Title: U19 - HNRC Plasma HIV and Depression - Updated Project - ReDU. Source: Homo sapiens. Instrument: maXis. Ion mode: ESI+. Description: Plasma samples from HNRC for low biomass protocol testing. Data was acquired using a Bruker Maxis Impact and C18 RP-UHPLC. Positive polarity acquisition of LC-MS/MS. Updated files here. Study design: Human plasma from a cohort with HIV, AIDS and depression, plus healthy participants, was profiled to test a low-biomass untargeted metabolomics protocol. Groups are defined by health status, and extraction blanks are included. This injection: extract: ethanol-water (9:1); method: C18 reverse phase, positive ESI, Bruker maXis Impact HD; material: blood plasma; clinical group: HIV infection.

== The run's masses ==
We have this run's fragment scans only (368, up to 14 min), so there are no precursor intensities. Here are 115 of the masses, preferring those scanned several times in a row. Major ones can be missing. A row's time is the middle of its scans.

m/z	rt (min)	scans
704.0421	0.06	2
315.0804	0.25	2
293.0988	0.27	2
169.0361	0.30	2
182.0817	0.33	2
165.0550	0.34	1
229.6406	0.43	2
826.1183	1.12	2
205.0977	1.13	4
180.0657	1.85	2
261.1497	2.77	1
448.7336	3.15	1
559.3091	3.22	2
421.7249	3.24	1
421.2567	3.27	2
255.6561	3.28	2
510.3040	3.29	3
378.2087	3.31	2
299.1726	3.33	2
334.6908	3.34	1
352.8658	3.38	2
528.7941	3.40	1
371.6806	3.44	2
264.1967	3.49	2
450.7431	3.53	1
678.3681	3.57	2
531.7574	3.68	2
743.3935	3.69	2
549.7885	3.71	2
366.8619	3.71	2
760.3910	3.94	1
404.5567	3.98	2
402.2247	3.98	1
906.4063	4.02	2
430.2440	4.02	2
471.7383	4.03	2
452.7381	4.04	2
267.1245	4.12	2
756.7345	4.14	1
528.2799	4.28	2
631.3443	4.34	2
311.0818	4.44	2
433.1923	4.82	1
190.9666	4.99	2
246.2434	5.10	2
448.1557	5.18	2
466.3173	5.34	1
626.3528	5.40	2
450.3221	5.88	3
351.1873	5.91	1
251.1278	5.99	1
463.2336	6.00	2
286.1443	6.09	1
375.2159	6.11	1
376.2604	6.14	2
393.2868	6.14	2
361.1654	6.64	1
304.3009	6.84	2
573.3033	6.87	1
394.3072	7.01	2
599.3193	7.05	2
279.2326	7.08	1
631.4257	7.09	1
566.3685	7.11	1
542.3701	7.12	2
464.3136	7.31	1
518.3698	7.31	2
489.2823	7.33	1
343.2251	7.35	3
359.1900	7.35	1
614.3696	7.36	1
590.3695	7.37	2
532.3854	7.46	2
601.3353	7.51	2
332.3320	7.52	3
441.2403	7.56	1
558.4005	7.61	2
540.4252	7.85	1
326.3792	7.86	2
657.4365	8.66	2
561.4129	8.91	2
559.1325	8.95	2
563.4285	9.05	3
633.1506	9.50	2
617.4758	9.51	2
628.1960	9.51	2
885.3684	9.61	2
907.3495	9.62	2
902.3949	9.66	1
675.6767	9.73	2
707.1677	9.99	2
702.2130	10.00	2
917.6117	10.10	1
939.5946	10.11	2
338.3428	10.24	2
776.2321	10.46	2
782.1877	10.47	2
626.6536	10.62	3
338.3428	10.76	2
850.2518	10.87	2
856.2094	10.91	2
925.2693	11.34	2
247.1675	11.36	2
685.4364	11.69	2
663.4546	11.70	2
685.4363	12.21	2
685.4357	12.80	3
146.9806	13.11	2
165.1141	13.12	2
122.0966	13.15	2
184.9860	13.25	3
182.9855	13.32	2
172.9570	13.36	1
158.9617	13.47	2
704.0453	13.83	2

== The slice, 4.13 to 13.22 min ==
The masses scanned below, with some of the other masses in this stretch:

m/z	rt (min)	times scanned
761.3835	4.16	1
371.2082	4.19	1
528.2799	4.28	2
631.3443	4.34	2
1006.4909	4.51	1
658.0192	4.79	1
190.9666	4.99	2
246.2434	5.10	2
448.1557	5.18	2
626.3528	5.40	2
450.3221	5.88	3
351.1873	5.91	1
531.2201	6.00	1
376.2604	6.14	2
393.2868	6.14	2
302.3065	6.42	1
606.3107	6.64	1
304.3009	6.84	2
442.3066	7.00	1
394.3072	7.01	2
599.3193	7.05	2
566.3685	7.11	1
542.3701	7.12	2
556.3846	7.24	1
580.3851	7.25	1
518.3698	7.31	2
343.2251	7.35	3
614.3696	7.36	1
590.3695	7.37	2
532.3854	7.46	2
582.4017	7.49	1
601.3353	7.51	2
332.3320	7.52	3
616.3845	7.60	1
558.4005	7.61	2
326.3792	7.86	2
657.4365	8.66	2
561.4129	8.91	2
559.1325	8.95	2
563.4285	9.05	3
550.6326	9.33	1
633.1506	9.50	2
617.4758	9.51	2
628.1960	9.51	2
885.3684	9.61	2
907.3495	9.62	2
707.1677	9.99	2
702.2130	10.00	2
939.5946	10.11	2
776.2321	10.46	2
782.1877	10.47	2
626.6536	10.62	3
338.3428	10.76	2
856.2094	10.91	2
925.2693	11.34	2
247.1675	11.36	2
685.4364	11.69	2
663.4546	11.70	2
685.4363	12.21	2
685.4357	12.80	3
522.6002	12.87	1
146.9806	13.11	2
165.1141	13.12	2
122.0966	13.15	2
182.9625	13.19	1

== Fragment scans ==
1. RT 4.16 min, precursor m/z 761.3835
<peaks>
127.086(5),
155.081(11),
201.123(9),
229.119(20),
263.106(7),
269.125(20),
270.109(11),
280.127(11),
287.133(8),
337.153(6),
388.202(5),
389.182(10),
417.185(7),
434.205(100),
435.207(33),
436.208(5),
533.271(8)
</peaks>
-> Ion formula probably C35H53N8O11+. (p = 0.77). Likely class: Carboxylic acids and derivatives.
Annotated peaks: 388.202 = C24H26N3O2+ | 337.153 = C16H17N8O+ | 287.133 = C10H23O9+ | 229.119 = C10H17N2O4+ | 201.123 = C9H17N2O3+ | 155.081 = C7H11N2O2+ | 127.086 = C6H11N2O+
Ranked candidates for C35H52N8O11 [M+H]+: CCC(C)C(NC(=O)C(N)CC(=O)O)C(=O)NC(C(=O)N1CCCC1C(=O)NCC(=O)NC(CC(N)=O)C(=O)NC(Cc1ccccc1)C(=O)O)C(C)C (in silico) 0.10 | none of these 0.90

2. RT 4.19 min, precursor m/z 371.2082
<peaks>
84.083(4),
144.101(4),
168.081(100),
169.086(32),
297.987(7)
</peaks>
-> Small ions: 168.081 C12H10N+. Candidate ion formulas, none certain: C20H27N4O3+ 0.71. If right, neutral C20H26N4O3, [M+H]+.

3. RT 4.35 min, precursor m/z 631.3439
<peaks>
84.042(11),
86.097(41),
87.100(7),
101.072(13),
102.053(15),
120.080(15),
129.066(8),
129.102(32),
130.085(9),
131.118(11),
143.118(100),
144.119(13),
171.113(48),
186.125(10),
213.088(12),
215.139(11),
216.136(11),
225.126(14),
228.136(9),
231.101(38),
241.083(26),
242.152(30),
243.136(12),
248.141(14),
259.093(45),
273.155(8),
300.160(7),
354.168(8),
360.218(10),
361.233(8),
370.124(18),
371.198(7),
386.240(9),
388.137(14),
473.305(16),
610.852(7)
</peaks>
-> Small ions: 171.113 C8H15N2O2+, 143.118 C7H15N2O+, 131.118 C6H15N2O+, 129.102 C6H13N2O+, 129.066 C5H9N2O2+, 86.097 C5H12N+.

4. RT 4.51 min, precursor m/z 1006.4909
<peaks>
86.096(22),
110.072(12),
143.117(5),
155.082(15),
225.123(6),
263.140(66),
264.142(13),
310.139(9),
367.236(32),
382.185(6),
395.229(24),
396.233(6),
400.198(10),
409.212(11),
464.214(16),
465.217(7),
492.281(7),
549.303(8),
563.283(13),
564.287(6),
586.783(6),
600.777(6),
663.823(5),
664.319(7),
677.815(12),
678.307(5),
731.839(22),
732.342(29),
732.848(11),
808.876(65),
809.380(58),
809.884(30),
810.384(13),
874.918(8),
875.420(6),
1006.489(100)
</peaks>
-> Small ions: 155.082 C7H11N2O2+, 86.096 C5H12N+.

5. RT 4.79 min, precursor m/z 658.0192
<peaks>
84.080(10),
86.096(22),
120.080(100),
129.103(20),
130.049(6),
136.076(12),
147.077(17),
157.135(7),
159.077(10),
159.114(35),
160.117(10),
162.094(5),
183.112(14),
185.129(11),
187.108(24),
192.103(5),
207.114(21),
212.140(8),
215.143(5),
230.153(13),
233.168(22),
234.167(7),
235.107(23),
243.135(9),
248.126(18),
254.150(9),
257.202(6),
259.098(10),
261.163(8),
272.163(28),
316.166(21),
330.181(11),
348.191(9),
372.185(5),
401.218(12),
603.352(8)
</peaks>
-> Small ions: 159.077 C6H11N2O3+, 147.077 C5H11N2O3+, 136.076 C8H10NO+, 129.103 C6H13N2O+, 120.080 C8H10N+.

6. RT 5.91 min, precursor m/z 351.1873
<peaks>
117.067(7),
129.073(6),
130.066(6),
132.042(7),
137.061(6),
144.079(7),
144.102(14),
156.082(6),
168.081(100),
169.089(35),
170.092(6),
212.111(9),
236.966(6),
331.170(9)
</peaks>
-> Small ions: 168.081 C12H10N+, 144.102 C7H14NO2+, 130.066 C9H8N+.

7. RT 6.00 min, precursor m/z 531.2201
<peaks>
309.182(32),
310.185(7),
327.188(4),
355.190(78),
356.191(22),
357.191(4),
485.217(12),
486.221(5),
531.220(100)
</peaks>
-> Likely formula C26H36O10 ([M+Na]+, ion C26H36NaO10+). (p = 0.90).
Annotated peaks: 531.220 = C26H36NaO10+ (precursor) | 355.190 = C22H27O4+ | 309.182 = C19H26NaO2+

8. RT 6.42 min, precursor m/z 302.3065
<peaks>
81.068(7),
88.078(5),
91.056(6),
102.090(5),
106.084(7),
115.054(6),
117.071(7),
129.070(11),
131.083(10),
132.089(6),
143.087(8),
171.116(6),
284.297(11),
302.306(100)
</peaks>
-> Ion formula probably C18H40NO2+.

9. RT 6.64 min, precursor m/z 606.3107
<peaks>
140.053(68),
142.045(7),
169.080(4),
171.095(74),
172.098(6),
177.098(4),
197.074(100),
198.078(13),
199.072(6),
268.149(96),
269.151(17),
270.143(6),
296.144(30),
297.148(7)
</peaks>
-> [M+H]+ of C33H43N5O4S, probably CC(C)c1nc(CN(C)C(=O)NC(C(=O)NC(Cc2ccccc2)CC2OC(=O)NC2Cc2ccccc2)C(C)C)cs1. (p = 0.77). Likely class: Carboxylic acids and derivatives.
Annotated peaks: 268.149 = C15H24O2S+• | 199.072 = C8H11N2O4+ | 197.074 = C9H13N2OS+ (*C(=O)N(C)Cc1csc(C(C)C)n1) | 177.098 = C5H13N4O3+ | 171.095 = C8H15N2S+ (*N(C)Cc1csc(C(C)C)n1) | 169.080 = C8H13N2S+ (*N(C)Cc1csc(C(C)C)n1) | 140.053 = C7H10NS+ (*Cc1csc(C(C)C)n1)
Ranked candidates for C33H43N5O4S [M+H]+: CC(C)c1nc(CN(C)C(=O)NC(C(=O)NC(Cc2ccccc2)CC2OC(=O)NC2Cc2ccccc2)C(C)C)cs1 0.77 | none of these 0.23

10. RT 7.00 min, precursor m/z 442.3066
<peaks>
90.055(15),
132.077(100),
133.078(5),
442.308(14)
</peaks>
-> Ion formula probably C26H40N3O3+. (p = 0.66). Likely class: Carboxylic acids and derivatives.
Annotated peaks: 442.308 = C26H40N3O3+ (precursor) | 132.077 = C4H10N3O2+ | 90.055 = C3H8NO2+

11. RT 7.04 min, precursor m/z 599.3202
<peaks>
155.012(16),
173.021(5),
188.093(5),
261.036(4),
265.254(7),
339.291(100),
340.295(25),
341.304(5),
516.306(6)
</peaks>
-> Composition C27H52O12P+; not identified further.

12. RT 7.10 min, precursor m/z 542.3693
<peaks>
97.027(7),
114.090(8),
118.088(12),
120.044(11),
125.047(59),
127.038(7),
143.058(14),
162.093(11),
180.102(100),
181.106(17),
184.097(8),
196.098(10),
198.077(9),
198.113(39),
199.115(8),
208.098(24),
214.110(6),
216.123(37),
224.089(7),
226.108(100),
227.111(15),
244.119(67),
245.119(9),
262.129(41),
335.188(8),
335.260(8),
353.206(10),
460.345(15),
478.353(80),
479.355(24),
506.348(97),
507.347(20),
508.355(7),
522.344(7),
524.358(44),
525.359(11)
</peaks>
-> Likely formula C29H51NO8 ([M+H]+, ion C29H52NO8+). (p = 0.77).
Annotated peaks: 524.358 = C29H50NO7+ loss of H2O | 506.348 = C29H48NO6+ loss of 2 H2O | 478.353 = C28H48NO5+ loss of CH2O2 + H2O | 262.129 = C11H20NO6+ | 226.108 = C11H16NO4+ | 216.123 = C10H18NO4+ | 208.098 = C11H14NO3+ | 198.113 = C10H16NO3+ | 198.077 = C9H12NO4+ | 196.098 = C10H14NO3+ | 184.097 = C9H14NO3+ | 180.102 = C10H14NO2+ | 127.038 = C6H7O3+ | 125.047 = C6H7NO2+• | 120.044 = C7H6NO+ | 114.090 = C6H12NO+

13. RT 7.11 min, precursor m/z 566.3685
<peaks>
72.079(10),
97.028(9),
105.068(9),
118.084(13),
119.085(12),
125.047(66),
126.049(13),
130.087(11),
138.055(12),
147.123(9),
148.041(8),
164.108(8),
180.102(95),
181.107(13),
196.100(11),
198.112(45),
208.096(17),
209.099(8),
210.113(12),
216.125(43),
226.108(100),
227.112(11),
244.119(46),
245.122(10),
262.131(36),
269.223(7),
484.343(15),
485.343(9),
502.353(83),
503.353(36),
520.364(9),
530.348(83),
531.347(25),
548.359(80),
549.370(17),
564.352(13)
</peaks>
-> Small ions: 138.055 C7H8NO2+.

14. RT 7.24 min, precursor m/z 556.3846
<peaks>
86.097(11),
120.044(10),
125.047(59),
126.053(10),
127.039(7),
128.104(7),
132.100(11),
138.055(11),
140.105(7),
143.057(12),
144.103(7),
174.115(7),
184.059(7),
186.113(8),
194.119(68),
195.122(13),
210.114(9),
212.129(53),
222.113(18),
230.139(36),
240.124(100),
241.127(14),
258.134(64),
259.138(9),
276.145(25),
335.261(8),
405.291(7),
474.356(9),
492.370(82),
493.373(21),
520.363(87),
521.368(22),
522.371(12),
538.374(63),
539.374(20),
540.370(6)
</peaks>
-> Likely formula C30H53NO8 ([M+H]+, ion C30H54NO8+). (p = 0.94).
Annotated peaks: 538.374 = C30H52NO7+ loss of H2O | 520.363 = C30H50NO6+ loss of 2 H2O | 492.370 = C29H50NO5+ loss of CH2O2 + H2O | 258.134 = C12H20NO5+ | 230.139 = C11H20NO4+ | 222.113 = C12H16NO3+ | 212.129 = C11H18NO3+ | 186.113 = C9H16NO3+ | 144.103 = C7H14NO2+ | 138.055 = C7H8NO2+ | 127.039 = C6H7O3+ | 125.047 = C6H7NO2+• | 120.044 = C7H6NO+ | 86.097 = C5H12N+

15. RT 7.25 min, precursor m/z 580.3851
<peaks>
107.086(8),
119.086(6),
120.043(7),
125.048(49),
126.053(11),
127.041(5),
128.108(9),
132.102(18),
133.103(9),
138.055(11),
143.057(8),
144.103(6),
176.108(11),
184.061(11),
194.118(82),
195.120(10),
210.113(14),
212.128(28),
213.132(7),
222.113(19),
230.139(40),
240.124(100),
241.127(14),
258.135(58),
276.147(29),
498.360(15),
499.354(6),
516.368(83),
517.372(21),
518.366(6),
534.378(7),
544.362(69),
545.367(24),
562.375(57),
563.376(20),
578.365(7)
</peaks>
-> Ion formula probably C32H54NO8+. (p = 0.69).
Annotated peaks: 562.375 = C32H52NO7+ loss of H2O | 544.362 = C32H50NO6+ loss of 2 H2O | 534.378 = C31H52NO6+ loss of CH2O2 | 516.368 = C31H50NO5+ loss of CH2O2 + H2O | 498.360 = C31H48NO4+ | 240.124 = C12H18NO4+ | 230.139 = C11H20NO4+ | 222.113 = C12H16NO3+ | 212.128 = C11H18NO3+ | 210.113 = C11H16NO3+ | 194.118 = C11H16NO2+ | 184.061 = C8H10NO4+ | 138.055 = C7H8NO2+ | 132.102 = C6H14NO2+ | 125.048 = C6H7NO2+• | 120.043 = C7H6NO+ | 119.086 = C9H11+ | 107.086 = C8H11+

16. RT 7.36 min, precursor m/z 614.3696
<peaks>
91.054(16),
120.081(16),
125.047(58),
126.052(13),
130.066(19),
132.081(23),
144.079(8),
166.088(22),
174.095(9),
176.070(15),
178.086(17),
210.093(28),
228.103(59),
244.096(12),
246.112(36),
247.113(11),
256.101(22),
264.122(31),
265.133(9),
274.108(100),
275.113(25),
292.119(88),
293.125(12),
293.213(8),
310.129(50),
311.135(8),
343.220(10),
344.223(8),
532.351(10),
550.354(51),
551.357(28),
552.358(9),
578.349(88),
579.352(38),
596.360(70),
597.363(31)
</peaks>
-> Ion formula probably C35H52NO8+. (p = 0.69).
Annotated peaks: 596.360 = C35H50NO7+ loss of H2O | 578.349 = C35H48NO6+ loss of 2 H2O | 550.354 = C34H48NO5+ loss of CH2O2 + H2O | 344.223 = C21H30NO3+ | 310.129 = C15H20NO6+ | 292.119 = C15H18NO5+ | 274.108 = C15H16NO4+ | 264.122 = C14H18NO4+ | 246.112 = C14H16NO3+ | 244.096 = C14H14NO3+ | 228.103 = C14H14NO2+ | 178.086 = C10H12NO2+ | 176.070 = C10H10NO2+ | 132.081 = C9H10N+ | 130.066 = C9H8N+ | 125.047 = C6H7NO2+• | 120.081 = C8H10N+ | 91.054 = C7H7+

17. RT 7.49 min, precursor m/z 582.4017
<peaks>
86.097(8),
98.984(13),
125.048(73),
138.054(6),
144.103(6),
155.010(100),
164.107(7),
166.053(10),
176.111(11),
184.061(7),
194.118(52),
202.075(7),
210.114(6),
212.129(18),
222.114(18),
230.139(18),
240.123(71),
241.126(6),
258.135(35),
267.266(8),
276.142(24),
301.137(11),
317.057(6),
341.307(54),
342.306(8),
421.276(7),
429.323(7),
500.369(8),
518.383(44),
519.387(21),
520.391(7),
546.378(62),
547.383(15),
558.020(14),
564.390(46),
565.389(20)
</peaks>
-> Ion formula probably C32H56NO8+. This scan alone may not settle the call. (p = 0.74).
Annotated peaks: 564.390 = C32H54NO7+ loss of H2O | 546.378 = C32H52NO6+ loss of 2 H2O | 518.383 = C31H52NO5+ loss of CH2O2 + H2O | 341.307 = C24H39N+• | 258.135 = C12H20NO5+ | 240.123 = C12H18NO4+ | 230.139 = C11H20NO4+ | 194.118 = C11H16NO2+ | 184.061 = C8H10NO4+ | 164.107 = C10H14NO+ | 144.103 = C7H14NO2+ | 125.048 = C6H7NO2+• | 86.097 = C5H12N+

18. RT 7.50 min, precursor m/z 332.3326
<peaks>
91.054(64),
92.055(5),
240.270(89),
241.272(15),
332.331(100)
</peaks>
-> Benzyl-dimethyl-tetradecylammonium, CCCCCCCCCCCCCC[N+](C)(C)Cc1ccccc1 or a close isomer (C23H42N, [M]+).

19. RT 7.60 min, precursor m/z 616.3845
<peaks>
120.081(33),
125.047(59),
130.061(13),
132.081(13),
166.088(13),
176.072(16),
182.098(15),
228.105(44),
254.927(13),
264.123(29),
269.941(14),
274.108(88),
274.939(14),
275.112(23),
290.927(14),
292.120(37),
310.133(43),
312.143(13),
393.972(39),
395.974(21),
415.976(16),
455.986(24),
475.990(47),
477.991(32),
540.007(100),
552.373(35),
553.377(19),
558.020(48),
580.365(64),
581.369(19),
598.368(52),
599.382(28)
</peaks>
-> Small ions: 132.081 C9H10N+, 120.081 C8H10N+.

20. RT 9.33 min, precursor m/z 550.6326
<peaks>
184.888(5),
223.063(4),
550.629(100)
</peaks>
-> Reads as siloxane background ion. This scan alone may not settle the call. (p = 0.91)

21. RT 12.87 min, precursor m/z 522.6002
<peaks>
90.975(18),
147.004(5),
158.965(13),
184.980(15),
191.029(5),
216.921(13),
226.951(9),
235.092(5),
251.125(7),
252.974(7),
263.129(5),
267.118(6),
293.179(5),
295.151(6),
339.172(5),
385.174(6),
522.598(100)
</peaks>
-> Ion formula probably C36H76N+. This scan alone may not settle the call.

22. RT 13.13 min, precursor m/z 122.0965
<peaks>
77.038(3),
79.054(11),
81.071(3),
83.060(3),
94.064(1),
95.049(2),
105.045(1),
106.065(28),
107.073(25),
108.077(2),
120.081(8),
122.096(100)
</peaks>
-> Likely formula C8H11N ([M+H]+, ion C8H12N+). (p = 0.89).
Annotated peaks: 122.096 = C8H12N+ (precursor) | 107.073 = C7H9N+• | 106.065 = C7H8N+ loss of CH4 | 94.064 = C6H8N+ loss of C2H4 | 81.071 = C6H9+ loss of C2H3N | 79.054 = C6H7+ loss of C2H5N | 77.038 = C6H5+ loss of C2H7N
Ranked candidates for C8H11N [M+H]+: 2,4,6-Trimethylpyridine, Cc1cc(C)nc(C)c1 0.21 | 3,5-Xylidine, Cc1cc(C)cc(N)c1 0.04 | 2,3-Xylidine, Cc1cccc(N)c1C 0.03 | 2,4-Dimethylaniline, Cc1ccc(N)c(C)c1 0.03 | none of these 0.69

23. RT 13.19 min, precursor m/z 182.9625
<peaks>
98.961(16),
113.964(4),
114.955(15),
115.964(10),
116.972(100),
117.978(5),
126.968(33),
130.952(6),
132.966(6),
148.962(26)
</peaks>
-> Reads as inorganic or metal-containing ion. (p = 0.80)

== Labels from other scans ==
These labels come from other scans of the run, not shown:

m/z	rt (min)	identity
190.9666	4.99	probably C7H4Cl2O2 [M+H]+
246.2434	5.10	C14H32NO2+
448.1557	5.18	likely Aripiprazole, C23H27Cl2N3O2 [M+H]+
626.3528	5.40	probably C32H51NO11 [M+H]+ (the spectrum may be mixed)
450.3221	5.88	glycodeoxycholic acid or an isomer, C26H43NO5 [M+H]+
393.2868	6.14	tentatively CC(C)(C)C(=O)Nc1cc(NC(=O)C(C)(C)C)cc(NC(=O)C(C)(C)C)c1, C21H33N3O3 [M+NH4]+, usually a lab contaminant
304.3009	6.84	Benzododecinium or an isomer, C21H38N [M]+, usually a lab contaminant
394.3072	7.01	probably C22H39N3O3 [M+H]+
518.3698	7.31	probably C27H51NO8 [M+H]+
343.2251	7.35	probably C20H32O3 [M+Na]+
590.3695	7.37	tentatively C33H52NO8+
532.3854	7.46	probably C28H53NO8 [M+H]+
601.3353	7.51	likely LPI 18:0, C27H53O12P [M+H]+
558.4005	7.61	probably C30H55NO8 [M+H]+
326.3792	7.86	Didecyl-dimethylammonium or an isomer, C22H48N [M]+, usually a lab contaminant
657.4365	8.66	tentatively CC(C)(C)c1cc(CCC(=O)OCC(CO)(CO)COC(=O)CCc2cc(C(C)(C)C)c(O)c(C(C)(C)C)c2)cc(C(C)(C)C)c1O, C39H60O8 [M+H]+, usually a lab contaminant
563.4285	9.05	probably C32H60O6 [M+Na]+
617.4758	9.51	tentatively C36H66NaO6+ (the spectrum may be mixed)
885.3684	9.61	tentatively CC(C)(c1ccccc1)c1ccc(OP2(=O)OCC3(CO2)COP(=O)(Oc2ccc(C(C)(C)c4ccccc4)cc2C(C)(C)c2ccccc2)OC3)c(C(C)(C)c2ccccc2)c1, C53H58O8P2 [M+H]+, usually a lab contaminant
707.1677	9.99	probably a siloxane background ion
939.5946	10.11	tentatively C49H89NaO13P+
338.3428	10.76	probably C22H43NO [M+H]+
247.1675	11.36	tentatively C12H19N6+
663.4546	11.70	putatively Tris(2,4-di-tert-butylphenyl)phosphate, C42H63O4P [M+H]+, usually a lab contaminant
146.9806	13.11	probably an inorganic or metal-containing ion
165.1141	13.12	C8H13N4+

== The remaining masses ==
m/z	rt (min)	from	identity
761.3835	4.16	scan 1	tentatively C35H53N8O11+
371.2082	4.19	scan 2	unknown
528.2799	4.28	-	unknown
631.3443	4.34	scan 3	unknown
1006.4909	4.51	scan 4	unknown
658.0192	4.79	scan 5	unknown
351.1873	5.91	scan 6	unknown
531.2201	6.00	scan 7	probably C26H36O10 [M+Na]+
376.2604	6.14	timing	probably [M+H]+ of the molecule that gives 393.2868 (C21H33N3O3), usually a lab contaminant
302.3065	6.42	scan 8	tentatively C18H40NO2+
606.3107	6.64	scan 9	likely CC(C)c1nc(CN(C)C(=O)NC(C(=O)NC(Cc2ccccc2)CC2OC(=O)NC2Cc2ccccc2)C(C)C)cs1, C33H43N5O4S [M+H]+
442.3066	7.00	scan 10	tentatively C26H40N3O3+
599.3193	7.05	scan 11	probably C27H52O12P+
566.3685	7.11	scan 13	unknown
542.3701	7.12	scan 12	probably C29H51NO8 [M+H]+
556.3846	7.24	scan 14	probably C30H53NO8 [M+H]+
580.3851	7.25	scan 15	tentatively C32H54NO8+
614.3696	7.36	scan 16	tentatively C35H52NO8+
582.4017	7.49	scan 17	tentatively C32H56NO8+
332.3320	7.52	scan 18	likely Benzyl-dimethyl-tetradecylammonium or an isomer, C23H42N [M]+, usually a lab contaminant
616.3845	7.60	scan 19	unknown
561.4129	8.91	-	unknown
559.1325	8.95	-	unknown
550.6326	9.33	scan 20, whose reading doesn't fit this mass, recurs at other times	unknown (perhaps background, or a peak's tail)
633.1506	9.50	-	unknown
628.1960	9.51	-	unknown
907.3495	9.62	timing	probably [M+Na]+ of the molecule that gives 885.3684 (C53H58O8P2), usually a lab contaminant
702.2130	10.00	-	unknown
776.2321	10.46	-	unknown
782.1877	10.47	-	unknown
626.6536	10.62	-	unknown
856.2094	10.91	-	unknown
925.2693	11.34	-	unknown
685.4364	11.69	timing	probably [M+Na]+ of the molecule that gives 663.4546 (putatively Tris(2,4-di-tert-butylphenyl)phosphate), usually a lab contaminant
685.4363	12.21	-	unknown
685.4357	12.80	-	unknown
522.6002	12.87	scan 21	tentatively C36H76N+
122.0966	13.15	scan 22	probably C8H11N [M+H]+
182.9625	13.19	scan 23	probably an inorganic or metal-containing ion

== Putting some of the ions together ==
- At 6.14 min, 2 masses probably come from one molecule, tentatively CC(C)(C)C(=O)Nc1cc(NC(=O)C(C)(C)C)cc(NC(=O)C(C)(C)C)c1 (C21H33N3O3), usually a lab contaminant: 393.2868 [M+NH4]+ and 376.2604 [M+H]+.
- At 9.61 min, 2 masses probably come from one molecule, tentatively CC(C)(c1ccccc1)c1ccc(OP2(=O)OCC3(CO2)COP(=O)(Oc2ccc(C(C)(C)c4ccccc4)cc2C(C)(C)c2ccccc2)OC3)c(C(C)(C)c2ccccc2)c1 (C53H58O8P2), usually a lab contaminant: 885.3684 [M+H]+ and 907.3495 [M+Na]+.
- At 11.70 min, 2 masses probably come from one molecule, putatively Tris(2,4-di-tert-butylphenyl)phosphate (C42H63O4P), usually a lab contaminant: 663.4546 [M+H]+ and 685.4364 [M+Na]+.